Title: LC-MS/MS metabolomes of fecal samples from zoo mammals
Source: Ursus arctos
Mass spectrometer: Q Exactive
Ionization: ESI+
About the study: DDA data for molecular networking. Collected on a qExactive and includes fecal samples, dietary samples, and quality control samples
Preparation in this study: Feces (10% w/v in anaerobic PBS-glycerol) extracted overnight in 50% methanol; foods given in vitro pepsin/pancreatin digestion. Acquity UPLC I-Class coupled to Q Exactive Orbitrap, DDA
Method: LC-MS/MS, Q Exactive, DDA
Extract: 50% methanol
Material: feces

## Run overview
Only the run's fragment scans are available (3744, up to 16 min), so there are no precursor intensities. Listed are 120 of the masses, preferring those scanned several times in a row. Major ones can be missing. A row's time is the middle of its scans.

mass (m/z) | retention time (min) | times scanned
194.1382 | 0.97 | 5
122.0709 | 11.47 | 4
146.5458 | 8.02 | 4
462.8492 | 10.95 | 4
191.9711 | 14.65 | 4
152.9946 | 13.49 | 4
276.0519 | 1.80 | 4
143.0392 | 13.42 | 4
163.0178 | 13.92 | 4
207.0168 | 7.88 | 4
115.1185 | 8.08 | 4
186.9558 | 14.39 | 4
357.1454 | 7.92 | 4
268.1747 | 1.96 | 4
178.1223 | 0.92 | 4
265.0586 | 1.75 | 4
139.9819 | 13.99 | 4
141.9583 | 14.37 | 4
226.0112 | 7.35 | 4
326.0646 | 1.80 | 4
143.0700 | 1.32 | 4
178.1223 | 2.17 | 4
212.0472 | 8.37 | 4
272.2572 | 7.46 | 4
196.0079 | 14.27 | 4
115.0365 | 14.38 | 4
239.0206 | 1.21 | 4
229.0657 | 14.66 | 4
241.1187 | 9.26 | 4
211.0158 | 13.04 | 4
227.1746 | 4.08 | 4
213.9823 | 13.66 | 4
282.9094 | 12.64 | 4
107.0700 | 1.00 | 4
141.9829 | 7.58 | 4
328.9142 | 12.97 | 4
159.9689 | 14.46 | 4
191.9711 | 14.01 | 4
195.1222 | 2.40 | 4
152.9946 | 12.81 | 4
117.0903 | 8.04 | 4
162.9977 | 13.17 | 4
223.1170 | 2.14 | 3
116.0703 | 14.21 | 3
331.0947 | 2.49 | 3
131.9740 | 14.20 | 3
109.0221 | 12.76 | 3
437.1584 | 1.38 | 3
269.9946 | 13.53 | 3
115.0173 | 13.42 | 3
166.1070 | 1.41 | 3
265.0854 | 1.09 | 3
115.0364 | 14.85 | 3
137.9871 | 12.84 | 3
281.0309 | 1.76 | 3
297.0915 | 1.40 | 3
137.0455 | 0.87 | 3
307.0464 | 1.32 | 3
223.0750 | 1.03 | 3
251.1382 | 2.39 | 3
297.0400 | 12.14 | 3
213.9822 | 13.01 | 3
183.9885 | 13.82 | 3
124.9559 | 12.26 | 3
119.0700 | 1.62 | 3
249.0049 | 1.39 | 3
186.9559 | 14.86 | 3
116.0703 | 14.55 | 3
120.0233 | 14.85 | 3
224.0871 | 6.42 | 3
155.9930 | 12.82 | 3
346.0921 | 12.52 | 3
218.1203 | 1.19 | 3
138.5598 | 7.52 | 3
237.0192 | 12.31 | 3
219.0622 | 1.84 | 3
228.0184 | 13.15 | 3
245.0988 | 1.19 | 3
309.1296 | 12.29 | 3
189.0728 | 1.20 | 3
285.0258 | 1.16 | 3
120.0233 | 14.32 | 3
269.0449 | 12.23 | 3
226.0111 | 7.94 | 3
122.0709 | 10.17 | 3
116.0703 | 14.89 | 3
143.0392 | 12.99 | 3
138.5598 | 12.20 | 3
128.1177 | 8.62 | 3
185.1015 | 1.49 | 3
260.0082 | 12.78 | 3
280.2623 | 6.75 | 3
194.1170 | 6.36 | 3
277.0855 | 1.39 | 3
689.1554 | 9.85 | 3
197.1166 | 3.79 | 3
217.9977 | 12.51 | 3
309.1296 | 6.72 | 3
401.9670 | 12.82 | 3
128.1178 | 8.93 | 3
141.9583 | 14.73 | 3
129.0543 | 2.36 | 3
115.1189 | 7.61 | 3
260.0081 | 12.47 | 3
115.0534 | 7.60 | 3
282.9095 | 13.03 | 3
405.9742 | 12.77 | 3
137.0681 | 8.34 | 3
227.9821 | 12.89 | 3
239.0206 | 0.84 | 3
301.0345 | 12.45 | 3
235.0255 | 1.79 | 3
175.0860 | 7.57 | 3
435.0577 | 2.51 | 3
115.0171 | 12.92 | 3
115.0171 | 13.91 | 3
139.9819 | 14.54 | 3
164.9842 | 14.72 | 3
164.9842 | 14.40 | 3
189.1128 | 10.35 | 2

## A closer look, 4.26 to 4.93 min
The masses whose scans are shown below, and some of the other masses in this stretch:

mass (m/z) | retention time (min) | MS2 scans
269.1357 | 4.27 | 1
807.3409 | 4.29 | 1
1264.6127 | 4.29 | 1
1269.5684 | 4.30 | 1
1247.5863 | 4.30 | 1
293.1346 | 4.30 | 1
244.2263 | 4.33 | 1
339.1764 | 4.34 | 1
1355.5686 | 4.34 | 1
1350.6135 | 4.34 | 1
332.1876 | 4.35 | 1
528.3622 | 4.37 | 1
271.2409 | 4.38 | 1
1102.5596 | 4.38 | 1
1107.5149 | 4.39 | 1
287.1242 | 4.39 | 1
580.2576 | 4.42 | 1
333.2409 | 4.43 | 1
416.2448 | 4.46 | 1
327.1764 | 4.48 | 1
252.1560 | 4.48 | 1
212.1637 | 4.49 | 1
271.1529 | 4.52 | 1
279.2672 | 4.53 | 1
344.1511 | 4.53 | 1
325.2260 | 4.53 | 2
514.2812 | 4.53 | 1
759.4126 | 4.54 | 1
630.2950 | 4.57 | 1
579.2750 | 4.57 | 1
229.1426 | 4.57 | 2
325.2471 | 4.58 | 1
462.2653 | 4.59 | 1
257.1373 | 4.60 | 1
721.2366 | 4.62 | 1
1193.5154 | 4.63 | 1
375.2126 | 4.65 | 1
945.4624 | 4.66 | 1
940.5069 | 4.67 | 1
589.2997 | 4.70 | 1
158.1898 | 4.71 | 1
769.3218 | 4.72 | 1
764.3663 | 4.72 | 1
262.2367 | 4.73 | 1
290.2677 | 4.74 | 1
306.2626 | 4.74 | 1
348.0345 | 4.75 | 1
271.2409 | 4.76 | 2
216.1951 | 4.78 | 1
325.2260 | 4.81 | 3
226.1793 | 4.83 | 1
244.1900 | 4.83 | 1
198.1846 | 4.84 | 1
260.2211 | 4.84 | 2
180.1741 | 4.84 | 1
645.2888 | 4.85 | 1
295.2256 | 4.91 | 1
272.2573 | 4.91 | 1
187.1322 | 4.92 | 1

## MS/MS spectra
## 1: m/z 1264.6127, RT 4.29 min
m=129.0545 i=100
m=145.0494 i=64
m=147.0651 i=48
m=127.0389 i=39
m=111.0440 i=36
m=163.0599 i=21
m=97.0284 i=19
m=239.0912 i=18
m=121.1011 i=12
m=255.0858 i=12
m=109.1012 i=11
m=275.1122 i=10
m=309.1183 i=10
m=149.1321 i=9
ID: Tentatively C=CC(C)(CCC=C(C)CCC=C(C)CCC=C(C)COC1OC(COC2OC(C)C(O)C(O)C2O)C(OC2OC(C)C(OC3OC(CO)C(O)C(O)C3O)C(O)C2O)C(O)C1O)OC1OC(CO)C(O)C(O)C1OC1OC(CO)C(O)C(O)C1O or a related isomer (C56H94O30, [M+NH4]+).
Structure candidates for C56H94O30 [M+NH4]+, most likely first:
  C=CC(C)(CCC=C(C)CCC=C(C)CCC=C(C)COC1OC(COC2OC(C)C(O)C(O)C2O)C(OC2OC(C)C(OC3OC(CO)C(O)C(O)C3O)C(O)C2O)C(O)C1O)OC1OC(CO)C(O)C(O)C1OC1OC(CO)C(O)C(O)C1O, p=18%
  C=CC(C)(CCC=C(C)CCC=C(C)CCC=C(C)COC1OC(COC2OC(C)C(O)C(O)C2O)C(O)C(OC2OC(C)C(O)C(O)C2O)C1OC1OC(CO)C(O)C(O)C1O)OC1OC(CO)C(O)C(O)C1OC1OC(CO)C(O)C(O)C1O, p=14%
  C=CC(C)(CCC=C(C)CCC=C(C)CCC=C(C)COC1OC(COC2OC(C)C(O)C(O)C2O)C(OC2OC(C)C(O)C(O)C2O)C(O)C1O)OC1OC(CO)C(OC2OC(CO)C(O)C(O)C2O)C(O)C1OC1OC(CO)C(O)C(O)C1O, p=11%
  not listed, p=57%
Fragment ions:
  m/z 309.1183 C12H21O9+
  m/z 275.1122 C12H19O7+
  m/z 255.0858 C12H15O6+
  m/z 239.0912 C12H15O5+
  m/z 163.0599 C6H11O5+
  m/z 149.1321 C11H17+
  m/z 147.0651 C6H11O4+
  m/z 145.0494 C6H9O4+
  m/z 129.0545 C6H9O3+
  m/z 127.0389 C6H7O3+
  m/z 121.1011 C9H13+
  m/z 111.0440 C6H7O2+
  m/z 109.1012 C8H13+
  m/z 97.0284 C5H5O2+

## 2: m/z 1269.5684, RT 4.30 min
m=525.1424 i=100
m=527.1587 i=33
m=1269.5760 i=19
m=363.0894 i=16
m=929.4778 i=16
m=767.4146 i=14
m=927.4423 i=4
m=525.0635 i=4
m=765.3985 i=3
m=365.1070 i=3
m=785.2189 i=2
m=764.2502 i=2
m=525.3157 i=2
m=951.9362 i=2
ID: Elutes with scan 1, and the two masses fit one molecule, C56H94O30, as [M+NH4]+ there and [M+Na]+ here. That would make the ion C56H94NaO30+.

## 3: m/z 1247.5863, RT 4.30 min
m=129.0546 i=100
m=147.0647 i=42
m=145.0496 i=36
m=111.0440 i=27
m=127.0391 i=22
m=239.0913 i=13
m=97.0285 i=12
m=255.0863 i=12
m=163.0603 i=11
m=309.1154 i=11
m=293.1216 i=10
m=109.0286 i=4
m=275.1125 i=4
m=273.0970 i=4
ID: Elutes with scan 1, and the two masses fit one molecule, C56H94O30, as [M+NH4]+ there and [M+H]+ here. Tentatively C=CC(C)(CCC=C(C)CCC=C(C)CCC=C(C)COC1OC(COC2OC(C)C(O)C(O)C2O)C(OC2OC(C)C(OC3OC(CO)C(O)C(O)C3O)C(O)C2O)C(O)C1O)OC1OC(CO)C(O)C(O)C1OC1OC(CO)C(O)C(O)C1O or a related isomer (C56H94O30, [M+H]+).
Fragment ions:
  m/z 275.1125 C12H19O7+
  m/z 273.0970 C12H17O7+
  m/z 255.0863 C12H15O6+
  m/z 239.0913 C12H15O5+
  m/z 163.0603 C6H11O5+
  m/z 147.0647 C6H11O4+
  m/z 145.0496 C6H9O4+
  m/z 129.0546 C6H9O3+
  m/z 127.0391 C6H7O3+
  m/z 111.0440 C6H7O2+
  m/z 109.0286 C6H5O2+
  m/z 97.0285 C5H5O2+

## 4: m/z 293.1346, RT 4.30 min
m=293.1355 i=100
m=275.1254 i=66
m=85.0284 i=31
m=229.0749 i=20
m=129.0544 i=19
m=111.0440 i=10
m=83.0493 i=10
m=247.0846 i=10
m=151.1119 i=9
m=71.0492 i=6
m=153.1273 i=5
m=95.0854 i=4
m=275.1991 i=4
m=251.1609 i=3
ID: Best ion formula, uncertain: C14H22NaO5+.
Fragment ions:
  m/z 293.1355 precursor
  m/z 275.1254 C14H20NaO4+ (H2O lost)
  m/z 153.1273 C10H17O+ (C4H5NaO4 lost)
  m/z 151.1119 C10H15O+ (C4H7NaO4 lost)
  m/z 129.0544 C6H9O3+ (C8H13NaO2 lost)
  m/z 111.0440 C6H7O2+ (C8H15NaO3 lost)
  m/z 95.0854 C7H11+ (C7H11NaO5 lost)
  m/z 85.0284 C4H5O2+
  m/z 83.0493 C5H7O+
  m/z 71.0492 C4H7O+

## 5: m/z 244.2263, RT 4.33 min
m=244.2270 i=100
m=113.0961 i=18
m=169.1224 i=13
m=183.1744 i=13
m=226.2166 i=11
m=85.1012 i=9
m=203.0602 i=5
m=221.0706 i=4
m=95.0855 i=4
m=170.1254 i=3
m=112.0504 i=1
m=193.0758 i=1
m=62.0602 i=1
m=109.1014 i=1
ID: Ion C14H30NO2+, likely [M+H]+ of C14H29NO2; structure open.
Structure candidates for C14H29NO2 [M+H]+, most likely first:
  CCCCCCC(=O)CCCCCNCCO (in silico), p=12%
  not listed, p=88%
Fragment ions:
  m/z 244.2270 precursor
  m/z 226.2166 C14H28NO+ (H2O lost)
  m/z 183.1744 C12H23O+ (C2H7NO lost)
  m/z 113.0961 C7H13O+ (C7H17NO lost)
  m/z 109.1014 C8H13+
  m/z 95.0855 C7H11+
  m/z 85.1012 C6H13+ (C8H17NO2 lost)
  m/z 62.0602 C2H8NO+ (C12H22O lost)

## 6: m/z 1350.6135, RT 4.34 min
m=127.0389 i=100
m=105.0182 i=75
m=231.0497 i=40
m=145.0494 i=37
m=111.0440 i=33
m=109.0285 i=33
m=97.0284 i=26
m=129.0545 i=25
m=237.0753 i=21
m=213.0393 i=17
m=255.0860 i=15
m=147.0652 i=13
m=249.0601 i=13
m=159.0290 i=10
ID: By mass alone: 159.0290 C6H7O5+, 147.0652 C6H11O4+, 145.0494 C6H9O4+, 129.0545 C6H9O3+, 127.0389 C6H7O3+, 111.0440 C6H7O2+, 109.0285 C6H5O2+, 105.0182 C3H5O4+, 97.0284 C5H5O2+.

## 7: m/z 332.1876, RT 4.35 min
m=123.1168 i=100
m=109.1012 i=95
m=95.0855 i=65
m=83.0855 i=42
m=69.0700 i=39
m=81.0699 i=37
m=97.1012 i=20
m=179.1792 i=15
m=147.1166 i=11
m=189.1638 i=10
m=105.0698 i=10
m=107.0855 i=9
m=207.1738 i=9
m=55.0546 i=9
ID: The ion is C16H30NO4S+.
Fragment ions:
  m/z 207.1738 C14H23O+ (C2H7NO3S lost)
  m/z 189.1638 C14H21+
  m/z 179.1792 C13H23+ (C3H7NO4S lost)
  m/z 147.1166 C11H15+
  m/z 123.1168 C9H15+
  m/z 109.1012 C8H13+
  m/z 107.0855 C8H11+
  m/z 105.0698 C8H9+
  m/z 97.1012 C7H13+
  m/z 95.0855 C7H11+
  m/z 83.0855 C6H11+
  m/z 81.0699 C6H9+
  m/z 69.0700 C5H9+
  m/z 55.0546 C4H7+

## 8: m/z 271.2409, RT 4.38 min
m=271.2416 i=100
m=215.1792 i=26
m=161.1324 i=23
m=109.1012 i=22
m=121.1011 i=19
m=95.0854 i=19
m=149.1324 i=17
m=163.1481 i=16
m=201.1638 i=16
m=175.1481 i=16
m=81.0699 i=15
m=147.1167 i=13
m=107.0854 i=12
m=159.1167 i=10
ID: The ion is C20H31+.
Fragment ions:
  m/z 271.2416 precursor
  m/z 215.1792 C16H23+ (C4H8 lost)
  m/z 201.1638 C15H21+ (C5H10 lost)
  m/z 175.1481 C13H19+ (C7H12 lost)
  m/z 163.1481 C12H19+ (C8H12 lost)
  m/z 161.1324 C12H17+ (C8H14 lost)
  m/z 159.1167 C12H15+ (C8H16 lost)
  m/z 149.1324 C11H17+ (C9H14 lost)
  m/z 147.1167 C11H15+ (C9H16 lost)
  m/z 121.1011 C9H13+ (C11H18 lost)
  m/z 109.1012 C8H13+ (C12H18 lost)
  m/z 107.0854 C8H11+ (C12H20 lost)
  m/z 95.0854 C7H11+ (C13H20 lost)
  m/z 81.0699 C6H9+ (C14H22 lost)

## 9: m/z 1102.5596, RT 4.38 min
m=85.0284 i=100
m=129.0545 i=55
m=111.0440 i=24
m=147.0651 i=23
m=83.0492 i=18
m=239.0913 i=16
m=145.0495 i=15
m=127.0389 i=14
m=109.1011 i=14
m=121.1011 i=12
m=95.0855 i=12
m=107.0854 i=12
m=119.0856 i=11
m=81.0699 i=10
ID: Level 3: C50H84O25 | [M+NH4]+ | Capsianoside ii or isomer | O(CC1OC(OC2C(O)C(C)OC(OCC(C)=CCCC(C)=CCCC(C)=CCCC(C)(C=C)OC3OC(CO)C(O)C(O)C3OC3OC(CO)C(O)C(O)C3O)C2O)C(O)C(O)C1O)C1OC(C)C(O)C(O)C1O.
Fragment ions:
  m/z 239.0913 C12H15O5+
  m/z 147.0651 C6H11O4+
  m/z 145.0495 C6H9O4+
  m/z 129.0545 C6H9O3+
  m/z 127.0389 C6H7O3+
  m/z 121.1011 C9H13+
  m/z 119.0856 C9H11+
  m/z 111.0440 C6H7O2+
  m/z 109.1011 C8H13+
  m/z 107.0854 C8H11+
  m/z 95.0855 C7H11+
  m/z 85.0284 C4H5O2+
  m/z 83.0492 C5H7O+
  m/z 81.0699 C6H9+

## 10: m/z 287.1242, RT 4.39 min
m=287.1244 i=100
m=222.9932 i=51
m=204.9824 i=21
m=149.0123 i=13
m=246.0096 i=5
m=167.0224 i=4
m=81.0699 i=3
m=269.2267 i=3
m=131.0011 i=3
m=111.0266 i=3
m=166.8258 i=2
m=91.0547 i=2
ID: Best ion formula, uncertain: C15H20NaO4+. Another ion of the same compound would help confirm this.

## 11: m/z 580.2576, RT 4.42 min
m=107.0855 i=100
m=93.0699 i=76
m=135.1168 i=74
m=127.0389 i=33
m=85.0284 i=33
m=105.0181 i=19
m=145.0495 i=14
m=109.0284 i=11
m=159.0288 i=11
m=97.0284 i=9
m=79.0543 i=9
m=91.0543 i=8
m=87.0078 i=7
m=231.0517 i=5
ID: Ion C25H42NO14+, likely [M+NH4]+ of C25H38O14; structure open.
Fragment ions:
  m/z 159.0288 C6H7O5+
  m/z 145.0495 C6H9O4+
  m/z 135.1168 C10H15+
  m/z 127.0389 C6H7O3+
  m/z 109.0284 C6H5O2+
  m/z 107.0855 C8H11+
  m/z 105.0181 C3H5O4+
  m/z 97.0284 C5H5O2+
  m/z 93.0699 C7H9+
  m/z 91.0543 C7H7+
  m/z 87.0078 C3H3O3+
  m/z 85.0284 C4H5O2+
  m/z 79.0543 C6H7+

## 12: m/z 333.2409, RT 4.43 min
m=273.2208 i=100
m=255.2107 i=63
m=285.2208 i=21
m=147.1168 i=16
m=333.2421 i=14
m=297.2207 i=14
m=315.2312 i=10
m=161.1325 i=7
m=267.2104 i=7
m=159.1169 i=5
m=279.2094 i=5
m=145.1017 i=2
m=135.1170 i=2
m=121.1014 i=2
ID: The ion is C21H33O3+.
Structure candidates for C21H32O3 [M+H]+, most likely first:
  17-Hydroxypregnane-3,20-dione, CC(=O)C1(O)CCC2C3CCC4CC(=O)CCC4(C)C3CCC21C, p=7%
  CC12CCC(O)CC1=CCC1C2CCC2(C)C1CCC21OC1CO, p=4%
  CC(=O)C12OC1CC1C3CCC4CC(O)CCC4(C)C3CCC12C, p=4%
  Epiandrosterone acetate, CC(=O)OC1CCC2(C)C(CCC3C4CCC(=O)C4(C)CCC32)C1, p=3%
  not listed, p=82%
Fragment ions:
  m/z 333.2421 precursor
  m/z 315.2312 C21H31O2+ (H2O lost)
  m/z 297.2207 C21H29O+ (2 H2O lost)
  m/z 285.2208 C20H29O+ (CH4O2 lost)
  m/z 273.2208 C19H29O+ (C2H4O2 lost)
  m/z 267.2104 C20H27+
  m/z 255.2107 C19H27+ (C2H6O3 lost)
  m/z 161.1325 C12H17+ (C9H16O3 lost)
  m/z 159.1169 C12H15+ (C9H18O3 lost)
  m/z 147.1168 C11H15+ (C10H18O3 lost)

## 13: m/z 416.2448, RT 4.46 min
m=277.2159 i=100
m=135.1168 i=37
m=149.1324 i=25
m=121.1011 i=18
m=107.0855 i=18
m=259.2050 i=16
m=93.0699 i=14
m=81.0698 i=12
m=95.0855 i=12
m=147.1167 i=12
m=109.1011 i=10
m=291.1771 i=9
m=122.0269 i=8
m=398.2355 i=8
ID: The ion is C21H38NO5S+.
Fragment ions:
  m/z 398.2355 C21H36NO4S+ (H2O lost)
  m/z 291.1771 C18H27OS+
  m/z 277.2159 C18H29O2+ (C3H9NO3S lost)
  m/z 259.2050 C18H27O+
  m/z 149.1324 C11H17+
  m/z 147.1167 C11H15+
  m/z 135.1168 C10H15+
  m/z 122.0269 C3H8NO2S+
  m/z 121.1011 C9H13+
  m/z 109.1011 C8H13+
  m/z 107.0855 C8H11+
  m/z 95.0855 C7H11+
  m/z 93.0699 C7H9+
  m/z 81.0698 C6H9+

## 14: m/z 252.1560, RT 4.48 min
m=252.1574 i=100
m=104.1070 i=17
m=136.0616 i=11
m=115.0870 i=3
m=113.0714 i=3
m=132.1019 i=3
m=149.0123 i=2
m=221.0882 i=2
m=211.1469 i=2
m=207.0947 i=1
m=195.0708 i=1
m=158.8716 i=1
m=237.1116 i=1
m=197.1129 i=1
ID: The ion is C12H23NNaO3+. Another ion of the same compound would help confirm this.
Fragment ions:
  m/z 252.1574 precursor
  m/z 132.1019 C6H14NO2+ (C6H9NaO lost)
  m/z 104.1070 C5H14NO+ (C7H9NaO2 lost)

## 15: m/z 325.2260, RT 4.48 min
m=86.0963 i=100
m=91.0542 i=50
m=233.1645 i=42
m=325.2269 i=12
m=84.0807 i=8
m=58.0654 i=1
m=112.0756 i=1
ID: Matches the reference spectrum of Denatonium. Formula C21H29N2O, ion [M]+, structure CC[N+](CC)(CC(=O)Nc1c(C)cccc1C)Cc1ccccc1.
Fragment ions:
  m/z 325.2269 precursor
  m/z 233.1645 C14H21N2O+ (C7H8 lost)
  m/z 112.0756 C6H10NO+
  m/z 91.0542 C7H7+ benzyl/tropylium
  m/z 86.0963 C5H12N+
  m/z 84.0807 C5H10N+
  m/z 58.0654 C3H8N+

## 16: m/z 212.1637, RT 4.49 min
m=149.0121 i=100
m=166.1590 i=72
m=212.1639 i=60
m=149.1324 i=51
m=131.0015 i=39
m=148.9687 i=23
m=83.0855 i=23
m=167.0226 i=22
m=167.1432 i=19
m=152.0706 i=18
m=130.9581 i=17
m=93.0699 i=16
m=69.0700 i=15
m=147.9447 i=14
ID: The ion is C12H22NO2+.

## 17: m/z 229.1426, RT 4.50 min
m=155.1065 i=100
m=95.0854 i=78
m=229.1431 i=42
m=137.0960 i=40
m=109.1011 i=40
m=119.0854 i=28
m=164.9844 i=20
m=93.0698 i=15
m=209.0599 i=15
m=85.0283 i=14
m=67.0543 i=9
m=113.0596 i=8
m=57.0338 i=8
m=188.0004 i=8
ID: Ion C12H21O4+, likely [M+H]+ of C12H20O4; structure open.
Fragment ions:
  m/z 229.1431 precursor
  m/z 155.1065 C9H15O2+ (C3H6O2 lost)
  m/z 137.0960 C9H13O+ (C3H8O3 lost)
  m/z 119.0854 C9H11+
  m/z 113.0596 C6H9O2+ (C6H12O2 lost)
  m/z 109.1011 C8H13+ (C4H8O4 lost)
  m/z 95.0854 C7H11+ (C5H10O4 lost)
  m/z 93.0698 C7H9+ (C5H12O4 lost)
  m/z 85.0283 C4H5O2+ (C8H16O2 lost)
  m/z 67.0543 C5H7+ (C7H14O4 lost)
  m/z 57.0338 C3H5O+ (C9H16O3 lost)

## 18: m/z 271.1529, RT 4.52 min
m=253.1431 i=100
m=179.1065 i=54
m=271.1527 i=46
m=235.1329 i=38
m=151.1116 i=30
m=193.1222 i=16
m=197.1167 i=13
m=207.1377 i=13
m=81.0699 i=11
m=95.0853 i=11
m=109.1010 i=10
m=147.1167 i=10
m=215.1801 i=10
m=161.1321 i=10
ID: The ion is C14H23O5+.
Fragment ions:
  m/z 271.1527 precursor
  m/z 253.1431 C14H21O4+ (H2O lost)
  m/z 235.1329 C14H19O3+ (2 H2O lost)
  m/z 207.1377 C13H19O2+ (CH2O2 + H2O lost)
  m/z 197.1167 C11H17O3+ (C3H6O2 lost)
  m/z 193.1222 C12H17O2+ (C2H6O3 lost)
  m/z 179.1065 C11H15O2+ (C3H8O3 lost)
  m/z 161.1321 C12H17+ (C2H6O5 lost)
  m/z 151.1116 C10H15O+ (C4H8O4 lost)
  m/z 147.1167 C11H15+ (C3H8O5 lost)
  m/z 109.1010 C8H13+ (C6H10O5 lost)
  m/z 95.0853 C7H11+ (C7H12O5 lost)
  m/z 81.0699 C6H9+ (C8H14O5 lost)

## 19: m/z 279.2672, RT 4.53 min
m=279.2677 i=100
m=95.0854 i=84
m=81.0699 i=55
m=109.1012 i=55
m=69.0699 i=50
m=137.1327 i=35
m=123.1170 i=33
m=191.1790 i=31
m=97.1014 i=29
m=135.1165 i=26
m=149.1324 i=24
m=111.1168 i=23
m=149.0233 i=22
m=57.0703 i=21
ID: The ion is C19H35O+.
Fragment ions:
  m/z 279.2677 precursor
  m/z 191.1790 C14H23+ (C5H12O lost)
  m/z 149.1324 C11H17+ (C8H18O lost)
  m/z 137.1327 C10H17+ (C9H18O lost)
  m/z 135.1165 C10H15+ (C9H20O lost)
  m/z 123.1170 C9H15+ (C10H20O lost)
  m/z 111.1168 C8H15+ (C11H20O lost)
  m/z 109.1012 C8H13+ (C11H22O lost)
  m/z 97.1014 C7H13+ (C12H22O lost)
  m/z 95.0854 C7H11+ (C12H24O lost)
  m/z 81.0699 C6H9+ (C13H26O lost)
  m/z 69.0699 C5H9+
  m/z 57.0703 C4H9+

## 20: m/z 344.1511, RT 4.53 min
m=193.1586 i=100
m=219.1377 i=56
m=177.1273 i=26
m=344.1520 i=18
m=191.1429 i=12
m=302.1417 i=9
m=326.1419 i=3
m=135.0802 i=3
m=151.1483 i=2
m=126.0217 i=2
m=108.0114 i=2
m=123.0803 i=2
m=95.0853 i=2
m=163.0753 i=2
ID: Best ion formula, uncertain: C16H26NO5S+.
Fragment ions:
  m/z 344.1520 precursor
  m/z 302.1417 C14H24NO4S+ (C2H2O lost)
  m/z 219.1377 C14H19O2+ (C2H7NO3S lost)
  m/z 193.1586 C13H21O+ (C3H5NO4S lost)
  m/z 191.1429 C13H19O+ (C3H7NO4S lost)
  m/z 177.1273 C12H17O+ (C4H9NO4S lost)

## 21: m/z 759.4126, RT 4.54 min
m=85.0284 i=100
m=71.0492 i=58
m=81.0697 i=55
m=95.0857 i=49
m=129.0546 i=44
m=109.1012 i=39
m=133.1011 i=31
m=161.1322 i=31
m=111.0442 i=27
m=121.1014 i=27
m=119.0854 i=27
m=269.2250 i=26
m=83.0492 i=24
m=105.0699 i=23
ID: Ion C38H63O15+, likely [M+H]+ of C38H62O15; structure open.
Fragment ions:
  m/z 161.1322 C12H17+
  m/z 133.1011 C10H13+
  m/z 129.0546 C6H9O3+
  m/z 121.1014 C9H13+
  m/z 119.0854 C9H11+
  m/z 111.0442 C6H7O2+
  m/z 109.1012 C8H13+
  m/z 105.0699 C8H9+
  m/z 95.0857 C7H11+
  m/z 85.0284 C4H5O2+
  m/z 83.0492 C5H7O+
  m/z 81.0697 C6H9+
  m/z 71.0492 C4H7O+

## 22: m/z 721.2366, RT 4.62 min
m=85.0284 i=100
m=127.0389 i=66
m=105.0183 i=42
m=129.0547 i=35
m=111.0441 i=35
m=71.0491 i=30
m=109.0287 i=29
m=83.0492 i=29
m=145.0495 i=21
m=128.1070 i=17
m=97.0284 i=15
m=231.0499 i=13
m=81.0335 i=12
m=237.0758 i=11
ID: By mass alone: 145.0495 C6H9O4+, 129.0547 C6H9O3+, 128.1070 C7H14NO+, 127.0389 C6H7O3+, 111.0441 C6H7O2+, 109.0287 C6H5O2+, 105.0183 C3H5O4+, 97.0284 C5H5O2+, 85.0284 C4H5O2+, 83.0492 C5H7O+, 81.0335 C5H5O+, 71.0491 C4H7O+. Formula candidates: C40H37N2O11+, score 0.27.

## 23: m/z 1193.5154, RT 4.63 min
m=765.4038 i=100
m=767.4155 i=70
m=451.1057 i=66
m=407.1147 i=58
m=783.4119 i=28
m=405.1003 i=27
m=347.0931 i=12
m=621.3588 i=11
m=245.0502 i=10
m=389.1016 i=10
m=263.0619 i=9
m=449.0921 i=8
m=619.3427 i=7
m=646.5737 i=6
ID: Best ion formula, uncertain: C53H86NaO28+. Another ion of the same compound would help confirm this.
Fragment ions:
  m/z 783.4119 C38H64NaO15+
  m/z 451.1057 C15H24NaO14+
  m/z 407.1147 C14H24NaO12+
  m/z 405.1003 C14H22NaO12+
  m/z 389.1016 C23H17O6+
  m/z 245.0502 C6H13O10+

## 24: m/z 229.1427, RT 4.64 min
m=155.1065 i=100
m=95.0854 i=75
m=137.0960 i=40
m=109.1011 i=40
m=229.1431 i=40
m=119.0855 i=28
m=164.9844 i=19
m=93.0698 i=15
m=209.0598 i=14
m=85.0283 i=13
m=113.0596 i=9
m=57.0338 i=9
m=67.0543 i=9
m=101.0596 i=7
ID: Ion C12H21O4+, likely [M+H]+ of C12H20O4; structure open.
Fragment ions:
  m/z 229.1431 precursor
  m/z 155.1065 C9H15O2+ (C3H6O2 lost)
  m/z 137.0960 C9H13O+ (C3H8O3 lost)
  m/z 119.0855 C9H11+
  m/z 113.0596 C6H9O2+ (C6H12O2 lost)
  m/z 109.1011 C8H13+ (C4H8O4 lost)
  m/z 101.0596 C5H9O2+ (C7H12O2 lost)
  m/z 95.0854 C7H11+ (C5H10O4 lost)
  m/z 93.0698 C7H9+ (C5H12O4 lost)
  m/z 85.0283 C4H5O2+ (C8H16O2 lost)
  m/z 67.0543 C5H7+ (C7H14O4 lost)
  m/z 57.0338 C3H5O+ (C9H16O3 lost)

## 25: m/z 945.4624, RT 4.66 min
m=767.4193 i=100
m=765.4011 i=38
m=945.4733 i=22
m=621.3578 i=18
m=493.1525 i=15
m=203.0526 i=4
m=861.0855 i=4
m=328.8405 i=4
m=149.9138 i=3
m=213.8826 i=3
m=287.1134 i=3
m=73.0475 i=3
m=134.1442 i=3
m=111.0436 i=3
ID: Ion C44H74NaO20+, likely [M+Na]+ of C44H74O20; structure open. Class: Prenol lipids.
Fragment ions:
  m/z 945.4733 precursor
  m/z 765.4011 C38H62NaO14+ (C6H12O6 lost)
  m/z 493.1525 C18H30NaO14+
  m/z 203.0526 C6H12NaO6+

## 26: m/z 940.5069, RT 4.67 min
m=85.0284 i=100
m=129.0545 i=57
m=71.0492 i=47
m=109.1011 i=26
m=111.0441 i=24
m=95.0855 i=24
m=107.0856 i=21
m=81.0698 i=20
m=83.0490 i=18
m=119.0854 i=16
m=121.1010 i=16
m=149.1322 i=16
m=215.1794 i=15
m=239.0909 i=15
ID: Appears at about the same time as scan 25, and together they fit one molecule, C44H74O20, as [M+Na]+ there and [M+NH4]+ here. [M+NH4]+ of C44H74O20: Hexsose-deoxyHexose + Hexsose-deoxyHexose + C20H32, C=CC(C)(CCC=C(C)CCC=C(C)CCC=C(C)COC1OC(COC2OC(C)C(O)C(O)C2O)C(O)C(O)C1O)OC1OC(CO)C(OC2OC(C)C(O)C(O)C2O)C(O)C1O, or an isomer much like it.
Fragment ions:
  m/z 239.0909 C12H15O5+
  m/z 215.1794 C16H23+
  m/z 149.1322 C11H17+
  m/z 129.0545 C6H9O3+
  m/z 121.1010 C9H13+
  m/z 119.0854 C9H11+
  m/z 111.0441 C6H7O2+
  m/z 109.1011 C8H13+
  m/z 107.0856 C8H11+
  m/z 95.0855 C7H11+
  m/z 85.0284 C4H5O2+
  m/z 83.0490 C5H7O+
  m/z 81.0698 C6H9+
  m/z 71.0492 C4H7O+

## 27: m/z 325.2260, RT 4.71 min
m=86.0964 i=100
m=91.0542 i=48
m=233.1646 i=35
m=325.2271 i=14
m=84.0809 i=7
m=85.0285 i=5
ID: The ion is C21H29N2O+. Class: Carboxylic acids and derivatives.
Fragment ions:
  m/z 325.2271 precursor
  m/z 233.1646 C14H21N2O+ (C7H8 lost)
  m/z 91.0542 C7H7+
  m/z 86.0964 C5H12N+
  m/z 84.0809 C5H10N+

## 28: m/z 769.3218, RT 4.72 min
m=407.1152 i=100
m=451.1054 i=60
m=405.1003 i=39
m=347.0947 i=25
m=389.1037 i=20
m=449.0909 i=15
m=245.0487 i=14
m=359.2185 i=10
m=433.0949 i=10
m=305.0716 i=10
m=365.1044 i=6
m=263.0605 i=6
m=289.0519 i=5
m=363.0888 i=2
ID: Ion C35H54NaO17+, likely [M+Na]+ of C35H54O17; structure open.
Fragment ions:
  m/z 451.1054 C15H24NaO14+
  m/z 433.0949 C15H22NaO13+
  m/z 407.1152 C14H24NaO12+
  m/z 405.1003 C14H22NaO12+
  m/z 365.1044 C12H22NaO11+
  m/z 359.2185 C20H32NaO4+
  m/z 347.0947 C12H20NaO10+
  m/z 305.0716 C8H17O12+
  m/z 289.0519 C9H14NaO9+
  m/z 263.0605 C6H15O11+

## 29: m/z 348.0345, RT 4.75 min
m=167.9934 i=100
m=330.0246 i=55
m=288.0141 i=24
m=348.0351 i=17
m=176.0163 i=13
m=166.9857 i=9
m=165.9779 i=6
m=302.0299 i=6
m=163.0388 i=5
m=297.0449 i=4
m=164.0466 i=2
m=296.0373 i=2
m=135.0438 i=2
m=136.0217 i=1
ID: Neutral losses: H2O to 330.0246, C2H4O2 to 288.0141. Formula candidates: C16H14NO4S2+, score 0.86. The first would be C16H13NO4S2 as [M+H]+. If C16H14NO4S2+: assigned ions: 330.0246 C16H12NO3S2+, 302.0299 C15H12NO2S2+, 288.0141 C14H10NO2S2+, 176.0163 C9H6NOS+, 167.9934 C7H6NS2+, 165.9779 C7H4NS2+, 163.0388 C9H7O3+.

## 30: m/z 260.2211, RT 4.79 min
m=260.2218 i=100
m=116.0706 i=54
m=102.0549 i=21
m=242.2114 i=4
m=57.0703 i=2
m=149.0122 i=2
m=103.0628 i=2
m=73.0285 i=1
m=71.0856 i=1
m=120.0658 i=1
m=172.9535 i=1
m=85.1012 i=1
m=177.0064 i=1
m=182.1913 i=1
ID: Ion C14H30NO3+, likely [M+H]+ of C14H29NO3; structure open.
Fragment ions:
  m/z 260.2218 precursor
  m/z 242.2114 C14H28NO2+ (H2O lost)
  m/z 116.0706 C5H10NO2+ (C9H20O lost)
  m/z 102.0549 C4H8NO2+ (C10H22O lost)

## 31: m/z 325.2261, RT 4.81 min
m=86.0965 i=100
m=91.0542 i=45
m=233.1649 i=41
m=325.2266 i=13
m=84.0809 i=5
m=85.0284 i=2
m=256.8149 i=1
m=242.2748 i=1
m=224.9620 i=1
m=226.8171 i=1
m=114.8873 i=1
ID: The ion is C21H29N2O+. Class: Carboxylic acids and derivatives.
Fragment ions:
  m/z 325.2266 precursor
  m/z 233.1649 C14H21N2O+ (C7H8 lost)
  m/z 91.0542 C7H7+
  m/z 86.0965 C5H12N+
  m/z 84.0809 C5H10N+

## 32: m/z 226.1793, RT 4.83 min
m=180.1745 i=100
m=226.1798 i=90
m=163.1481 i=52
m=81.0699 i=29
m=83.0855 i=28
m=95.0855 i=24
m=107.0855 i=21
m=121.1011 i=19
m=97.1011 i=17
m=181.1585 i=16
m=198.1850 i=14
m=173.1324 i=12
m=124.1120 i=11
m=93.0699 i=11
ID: The ion is C13H24NO2+.
Fragment ions:
  m/z 226.1798 precursor
  m/z 198.1850 C12H24NO+ (CO lost)
  m/z 181.1585 C12H21O+ (CH3NO lost)
  m/z 180.1745 C12H22N+ (CH2O2 lost)
  m/z 173.1324 C13H17+ (2 H2O + NH3 lost)
  m/z 163.1481 C12H19+ (CH5NO2 lost)
  m/z 124.1120 C8H14N+ (C5H10O2 lost)
  m/z 121.1011 C9H13+ (C4H11NO2 lost)
  m/z 107.0855 C8H11+ (C5H13NO2 lost)
  m/z 97.1011 C7H13+ (C6H11NO2 lost)
  m/z 95.0855 C7H11+ (C6H13NO2 lost)
  m/z 93.0699 C7H9+ (C6H15NO2 lost)
  m/z 83.0855 C6H11+ (C7H13NO2 lost)
  m/z 81.0699 C6H9+ (C7H15NO2 lost)

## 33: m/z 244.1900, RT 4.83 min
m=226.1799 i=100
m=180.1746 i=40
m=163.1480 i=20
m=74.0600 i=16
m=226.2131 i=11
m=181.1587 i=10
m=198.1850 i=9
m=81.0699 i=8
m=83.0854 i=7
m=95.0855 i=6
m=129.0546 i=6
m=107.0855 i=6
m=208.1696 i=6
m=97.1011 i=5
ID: Ion C13H26NO3+, likely [M+H]+ of C13H25NO3; structure open.
Structure candidates for C13H25NO3 [M+H]+, most likely first:
  13-amino-13-oxotridecanoic acid, NC(=O)CCCCCCCCCCCC(=O)O (in silico), p=21%
  not listed, p=79%
Fragment ions:
  m/z 226.1799 C13H24NO2+ (H2O lost)
  m/z 208.1696 C13H22NO+ (2 H2O lost)
  m/z 198.1850 C12H24NO+ (CH2O2 lost)
  m/z 181.1587 C12H21O+ (CH5NO2 lost)
  m/z 180.1746 C12H22N+ (CH2O2 + H2O lost)
  m/z 163.1480 C12H19+
  m/z 129.0546 C6H9O3+ (C7H17N lost)
  m/z 107.0855 C8H11+
  m/z 97.1011 C7H13+ (C6H13NO3 lost)
  m/z 95.0855 C7H11+ (C6H15NO3 lost)
  m/z 83.0854 C6H11+ (C7H15NO3 lost)
  m/z 81.0699 C6H9+ (C7H17NO3 lost)
  m/z 74.0600 C3H8NO+ (C10H18O2 lost)

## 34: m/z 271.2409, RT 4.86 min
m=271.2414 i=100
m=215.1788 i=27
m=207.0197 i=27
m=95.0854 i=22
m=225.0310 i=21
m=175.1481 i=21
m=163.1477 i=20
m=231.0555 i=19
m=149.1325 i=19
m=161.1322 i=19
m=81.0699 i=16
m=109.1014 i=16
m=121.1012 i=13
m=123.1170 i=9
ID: The ion is C20H31+.
Fragment ions:
  m/z 271.2414 precursor
  m/z 215.1788 C16H23+ (C4H8 lost)
  m/z 175.1481 C13H19+ (C7H12 lost)
  m/z 163.1477 C12H19+ (C8H12 lost)
  m/z 161.1322 C12H17+ (C8H14 lost)
  m/z 149.1325 C11H17+ (C9H14 lost)
  m/z 123.1170 C9H15+ (C11H16 lost)
  m/z 121.1012 C9H13+ (C11H18 lost)
  m/z 109.1014 C8H13+ (C12H18 lost)
  m/z 95.0854 C7H11+ (C13H20 lost)
  m/z 81.0699 C6H9+ (C14H22 lost)

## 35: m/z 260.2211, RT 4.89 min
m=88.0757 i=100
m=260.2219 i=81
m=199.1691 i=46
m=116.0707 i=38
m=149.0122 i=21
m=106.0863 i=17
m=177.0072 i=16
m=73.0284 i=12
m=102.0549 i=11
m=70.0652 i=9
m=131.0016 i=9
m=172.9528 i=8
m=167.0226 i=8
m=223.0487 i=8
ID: Ion C14H30NO3+, likely [M+H]+ of C14H29NO3; structure open.
Structure candidates for C14H29NO3 [M+H]+, most likely first:
  N,N-bis(2-hydroxyethyl)decanamide, CCCCCCCCCC(=O)N(CCO)CCO, p=41%
  not listed, p=59%
Fragment ions:
  m/z 260.2219 precursor
  m/z 199.1691 C12H23O2+ (C2H7NO lost)
  m/z 116.0707 C5H10NO2+ (C9H20O lost)
  m/z 106.0863 C4H12NO2+ (C10H18O lost)
  m/z 102.0549 C4H8NO2+ (C10H22O lost)
  m/z 88.0757 C4H10NO+ (C10H20O2 lost)
  m/z 73.0284 C3H5O2+ (C11H25NO lost)
  m/z 70.0652 C4H8N+ (C10H22O3 lost)

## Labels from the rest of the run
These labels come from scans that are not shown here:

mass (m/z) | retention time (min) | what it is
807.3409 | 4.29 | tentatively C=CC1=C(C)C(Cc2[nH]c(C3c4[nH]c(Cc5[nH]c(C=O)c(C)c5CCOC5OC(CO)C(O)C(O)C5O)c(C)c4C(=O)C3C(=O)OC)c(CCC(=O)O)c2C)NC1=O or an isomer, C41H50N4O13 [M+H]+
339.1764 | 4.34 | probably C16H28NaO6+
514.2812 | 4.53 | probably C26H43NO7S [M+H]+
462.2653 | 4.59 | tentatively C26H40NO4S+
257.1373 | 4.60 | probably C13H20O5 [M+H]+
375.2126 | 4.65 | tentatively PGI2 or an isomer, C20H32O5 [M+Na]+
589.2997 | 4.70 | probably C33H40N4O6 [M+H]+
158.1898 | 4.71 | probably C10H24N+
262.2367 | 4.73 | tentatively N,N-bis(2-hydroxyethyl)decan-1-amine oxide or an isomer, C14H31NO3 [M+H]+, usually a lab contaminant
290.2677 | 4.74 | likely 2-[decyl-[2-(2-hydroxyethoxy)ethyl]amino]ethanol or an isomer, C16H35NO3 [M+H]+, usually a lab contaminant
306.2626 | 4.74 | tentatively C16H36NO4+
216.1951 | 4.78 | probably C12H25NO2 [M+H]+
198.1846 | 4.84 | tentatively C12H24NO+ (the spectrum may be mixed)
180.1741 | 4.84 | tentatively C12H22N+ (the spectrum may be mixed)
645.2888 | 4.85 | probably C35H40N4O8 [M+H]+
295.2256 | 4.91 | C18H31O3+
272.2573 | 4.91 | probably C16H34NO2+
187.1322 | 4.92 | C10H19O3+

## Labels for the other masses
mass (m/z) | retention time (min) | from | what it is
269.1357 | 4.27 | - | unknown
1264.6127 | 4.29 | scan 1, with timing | probably [M+NH4]+ of the molecule that gives 1247.5863 (C56H94O30)
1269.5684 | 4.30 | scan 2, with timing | probably [M+Na]+ of the molecule that gives 1247.5863 (C56H94O30)
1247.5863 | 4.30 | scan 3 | tentatively C=CC(C)(CCC=C(C)CCC=C(C)CCC=C(C)COC1OC(COC2OC(C)C(O)C(O)C2O)C(OC2OC(C)C(OC3OC(CO)C(O)C(O)C3O)C(O)C2O)C(O)C1O)OC1OC(CO)C(O)C(O)C1OC1OC(CO)C(O)C(O)C1O or an isomer, C56H94O30 [M+H]+
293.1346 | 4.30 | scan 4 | tentatively C14H22NaO5+
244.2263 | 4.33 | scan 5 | probably C14H29NO2 [M+H]+
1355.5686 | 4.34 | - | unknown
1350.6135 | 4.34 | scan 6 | unknown
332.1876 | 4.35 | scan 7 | C16H30NO4S+
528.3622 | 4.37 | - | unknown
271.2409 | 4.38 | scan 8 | C20H31+
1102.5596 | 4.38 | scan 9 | tentatively Capsianoside ii or an isomer, C50H84O25 [M+NH4]+
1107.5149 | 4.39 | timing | probably [M+Na]+ of the molecule that gives 1102.5596 (tentatively Capsianoside ii or an isomer)
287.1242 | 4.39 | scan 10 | tentatively C15H20NaO4+
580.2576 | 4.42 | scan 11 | probably C25H38O14 [M+NH4]+
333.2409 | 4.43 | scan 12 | C21H33O3+
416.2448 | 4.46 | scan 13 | C21H38NO5S+
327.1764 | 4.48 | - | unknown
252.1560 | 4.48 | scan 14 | probably C12H23NNaO3+
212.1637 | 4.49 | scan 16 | probably C12H22NO2+
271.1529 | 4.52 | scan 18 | C14H23O5+
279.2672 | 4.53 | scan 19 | C19H35O+
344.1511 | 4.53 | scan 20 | tentatively C16H26NO5S+
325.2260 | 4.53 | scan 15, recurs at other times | putatively Denatonium, C21H29N2O [M]+, usually a lab contaminant (perhaps background, or a peak's tail)
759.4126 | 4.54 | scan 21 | probably C38H62O15 [M+H]+
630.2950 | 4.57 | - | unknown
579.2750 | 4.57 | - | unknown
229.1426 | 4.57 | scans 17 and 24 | probably C12H20O4 [M+H]+
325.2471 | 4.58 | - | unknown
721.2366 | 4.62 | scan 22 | unknown
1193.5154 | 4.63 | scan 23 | tentatively C53H86NaO28+
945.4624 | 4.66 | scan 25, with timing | probably [M+Na]+ of the molecule that gives 940.5069 (C44H74O20)
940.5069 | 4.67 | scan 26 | Hexsose-deoxyHexose + Hexsose-deoxyHexose + C20H32 or an isomer, C44H74O20 [M+NH4]+
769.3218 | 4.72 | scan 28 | probably C35H54O17 [M+Na]+
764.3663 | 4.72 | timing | probably [M+NH4]+ of the molecule that gives 769.3218 (C35H54O17)
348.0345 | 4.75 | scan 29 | unknown
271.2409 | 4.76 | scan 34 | C20H31+
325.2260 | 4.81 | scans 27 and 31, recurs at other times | C21H29N2O+ (perhaps background, or a peak's tail)
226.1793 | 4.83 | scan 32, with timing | probably [M+H-H2O]+ of the molecule that gives 244.1900 (C13H25NO3)
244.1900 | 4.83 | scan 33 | probably C13H25NO3 [M+H]+
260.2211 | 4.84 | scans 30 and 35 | probably C14H29NO3 [M+H]+

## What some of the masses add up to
- At 4.30 min, 3 masses probably come from one molecule, tentatively C=CC(C)(CCC=C(C)CCC=C(C)CCC=C(C)COC1OC(COC2OC(C)C(O)C(O)C2O)C(OC2OC(C)C(OC3OC(CO)C(O)C(O)C3O)C(O)C2O)C(O)C1O)OC1OC(CO)C(O)C(O)C1OC1OC(CO)C(O)C(O)C1O or an isomer (C56H94O30): 1247.5863 [M+H]+, 1269.5684 [M+Na]+ and 1264.6127 [M+NH4]+.
- At 4.38 min, 2 masses probably come from one molecule, tentatively Capsianoside ii or an isomer (C50H84O25): 1102.5596 [M+NH4]+ and 1107.5149 [M+Na]+.
- At 4.67 min, 2 masses probably come from one molecule, Hexsose-deoxyHexose + Hexsose-deoxyHexose + C20H32 or an isomer (C44H74O20): 940.5069 [M+NH4]+ and 945.4624 [M+Na]+.
- At 4.72 min, 2 masses probably come from one molecule, C35H54O17: 769.3218 [M+Na]+ and 764.3663 [M+NH4]+.
- At 4.83 min, 2 masses probably come from one molecule, C13H25NO3: 244.1900 [M+H]+ and 226.1793 [M+H-H2O]+.